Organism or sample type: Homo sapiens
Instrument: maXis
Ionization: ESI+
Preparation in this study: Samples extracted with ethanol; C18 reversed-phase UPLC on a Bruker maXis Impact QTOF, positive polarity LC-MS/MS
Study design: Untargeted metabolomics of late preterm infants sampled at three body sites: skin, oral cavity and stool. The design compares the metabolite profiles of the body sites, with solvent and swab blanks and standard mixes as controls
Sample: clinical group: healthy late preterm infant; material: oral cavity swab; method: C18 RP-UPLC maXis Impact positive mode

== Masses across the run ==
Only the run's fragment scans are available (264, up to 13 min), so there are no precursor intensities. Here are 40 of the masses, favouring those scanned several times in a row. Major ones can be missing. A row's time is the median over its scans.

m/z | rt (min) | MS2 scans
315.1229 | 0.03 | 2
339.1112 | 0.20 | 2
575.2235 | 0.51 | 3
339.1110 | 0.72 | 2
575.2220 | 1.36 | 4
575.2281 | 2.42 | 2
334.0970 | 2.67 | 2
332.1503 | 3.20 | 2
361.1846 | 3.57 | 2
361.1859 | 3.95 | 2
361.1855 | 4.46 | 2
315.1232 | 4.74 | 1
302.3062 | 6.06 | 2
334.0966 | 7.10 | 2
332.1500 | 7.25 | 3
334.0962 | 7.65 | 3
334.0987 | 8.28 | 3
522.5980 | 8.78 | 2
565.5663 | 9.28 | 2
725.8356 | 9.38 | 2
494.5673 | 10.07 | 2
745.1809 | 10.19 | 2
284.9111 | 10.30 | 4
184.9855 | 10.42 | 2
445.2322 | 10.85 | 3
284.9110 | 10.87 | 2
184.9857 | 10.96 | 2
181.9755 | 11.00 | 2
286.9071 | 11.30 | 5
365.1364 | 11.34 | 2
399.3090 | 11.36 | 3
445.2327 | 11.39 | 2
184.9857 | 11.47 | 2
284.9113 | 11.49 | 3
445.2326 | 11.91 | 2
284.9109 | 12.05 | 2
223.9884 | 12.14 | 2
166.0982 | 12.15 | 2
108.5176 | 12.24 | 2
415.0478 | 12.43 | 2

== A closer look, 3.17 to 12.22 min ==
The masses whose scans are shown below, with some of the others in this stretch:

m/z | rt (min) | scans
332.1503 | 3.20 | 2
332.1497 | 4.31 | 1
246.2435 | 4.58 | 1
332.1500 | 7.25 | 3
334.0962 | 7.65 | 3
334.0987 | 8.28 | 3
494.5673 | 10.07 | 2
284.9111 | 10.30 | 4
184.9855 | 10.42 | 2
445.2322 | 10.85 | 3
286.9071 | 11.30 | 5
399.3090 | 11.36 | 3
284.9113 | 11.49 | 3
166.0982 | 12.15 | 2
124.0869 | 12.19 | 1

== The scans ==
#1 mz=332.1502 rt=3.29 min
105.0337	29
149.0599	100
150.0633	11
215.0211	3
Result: [M+NH4]+ of C18H18O5: Diethylene glycol dibenzoate, O=C(OCCOCCOC(=O)c1ccccc1)c1ccccc1. Estimated probability 0.97.
Chance of each structure for C18H18O5 [M+NH4]+:
- 97% Diethylene glycol dibenzoate, O=C(OCCOCCOC(=O)c1ccccc1)c1ccccc1
- 3% not listed
Peaks:
- 149.0599 = C9H9O2+ (*CCOC(=O)c1ccccc1)
- 105.0337 = C7H5O+ benzoyl

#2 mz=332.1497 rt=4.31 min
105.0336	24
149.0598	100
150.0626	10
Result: [M+NH4]+ of C18H18O5: Diethylene glycol dibenzoate, O=C(OCCOCCOC(=O)c1ccccc1)c1ccccc1. Estimated probability 0.97.
Chance of each structure for C18H18O5 [M+NH4]+:
- 97% Diethylene glycol dibenzoate, O=C(OCCOCCOC(=O)c1ccccc1)c1ccccc1
- 3% not listed
Peaks:
- 149.0598 = C9H9O2+ (*CCOC(=O)c1ccccc1)
- 105.0336 = C7H5O+ benzoyl

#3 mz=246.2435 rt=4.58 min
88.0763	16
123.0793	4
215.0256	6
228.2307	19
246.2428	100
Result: The ion is C14H32NO2+. Estimated probability 1.00.
Peaks:
- 246.2428 = C14H32NO2+ precursor
- 228.2307 = C14H30NO+ loss of H2O

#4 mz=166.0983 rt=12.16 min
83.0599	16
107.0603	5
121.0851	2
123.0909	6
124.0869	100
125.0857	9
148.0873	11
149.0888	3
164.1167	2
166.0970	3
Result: C8H12N3O+; most likely C8H11N3O as [M+H]+. No structure assigned. Estimated probability 0.95.
Chance of each structure for C8H11N3O [M+H]+:
- 5% N-(4,6-dimethylpyrimidin-2-yl)acetamide, CC(=O)Nc1nc(C)cc(C)n1
- 5% N-(2,5-dimethylpyrimidin-4-yl)acetamide, CC(=O)Nc1nc(C)ncc1C (in silico)
- 90% not listed
Peaks:
- 166.0970 = C8H12N3O+ precursor
- 148.0873 = C8H10N3+ loss of H2O
- 124.0869 = C6H10N3+ loss of C2H2O
- 123.0909 = C7H11N2+ loss of HNCO
- 107.0603 = C6H7N2+ loss of C2H5NO
- 83.0599 = C4H7N2+ loss of C4H5NO

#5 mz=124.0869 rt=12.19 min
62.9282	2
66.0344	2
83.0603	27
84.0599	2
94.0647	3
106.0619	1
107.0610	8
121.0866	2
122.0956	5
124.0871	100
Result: The ion is C6H10N3+. Estimated probability 1.00.
Peaks:
- 124.0871 = C6H10N3+ precursor
- 107.0610 = C6H7N2+ loss of NH3
- 83.0603 = C4H7N2+ loss of C2H3N
- 66.0344 = C4H4N+ loss of C2H6N2

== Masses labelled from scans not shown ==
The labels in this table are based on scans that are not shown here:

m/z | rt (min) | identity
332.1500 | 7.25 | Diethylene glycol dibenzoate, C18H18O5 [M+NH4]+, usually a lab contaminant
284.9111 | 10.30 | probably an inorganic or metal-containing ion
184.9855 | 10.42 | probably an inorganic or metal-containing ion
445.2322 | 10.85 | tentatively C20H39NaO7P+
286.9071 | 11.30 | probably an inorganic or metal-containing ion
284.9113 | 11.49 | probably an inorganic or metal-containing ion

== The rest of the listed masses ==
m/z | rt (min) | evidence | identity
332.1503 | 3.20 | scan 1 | Diethylene glycol dibenzoate, C18H18O5 [M+NH4]+, usually a lab contaminant
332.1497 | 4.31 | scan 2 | Diethylene glycol dibenzoate, C18H18O5 [M+NH4]+, usually a lab contaminant
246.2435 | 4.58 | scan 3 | C14H32NO2+
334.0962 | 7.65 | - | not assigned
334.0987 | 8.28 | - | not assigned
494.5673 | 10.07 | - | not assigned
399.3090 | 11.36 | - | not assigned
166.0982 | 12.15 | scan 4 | probably C8H11N3O [M+H]+
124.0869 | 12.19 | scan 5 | C6H10N3+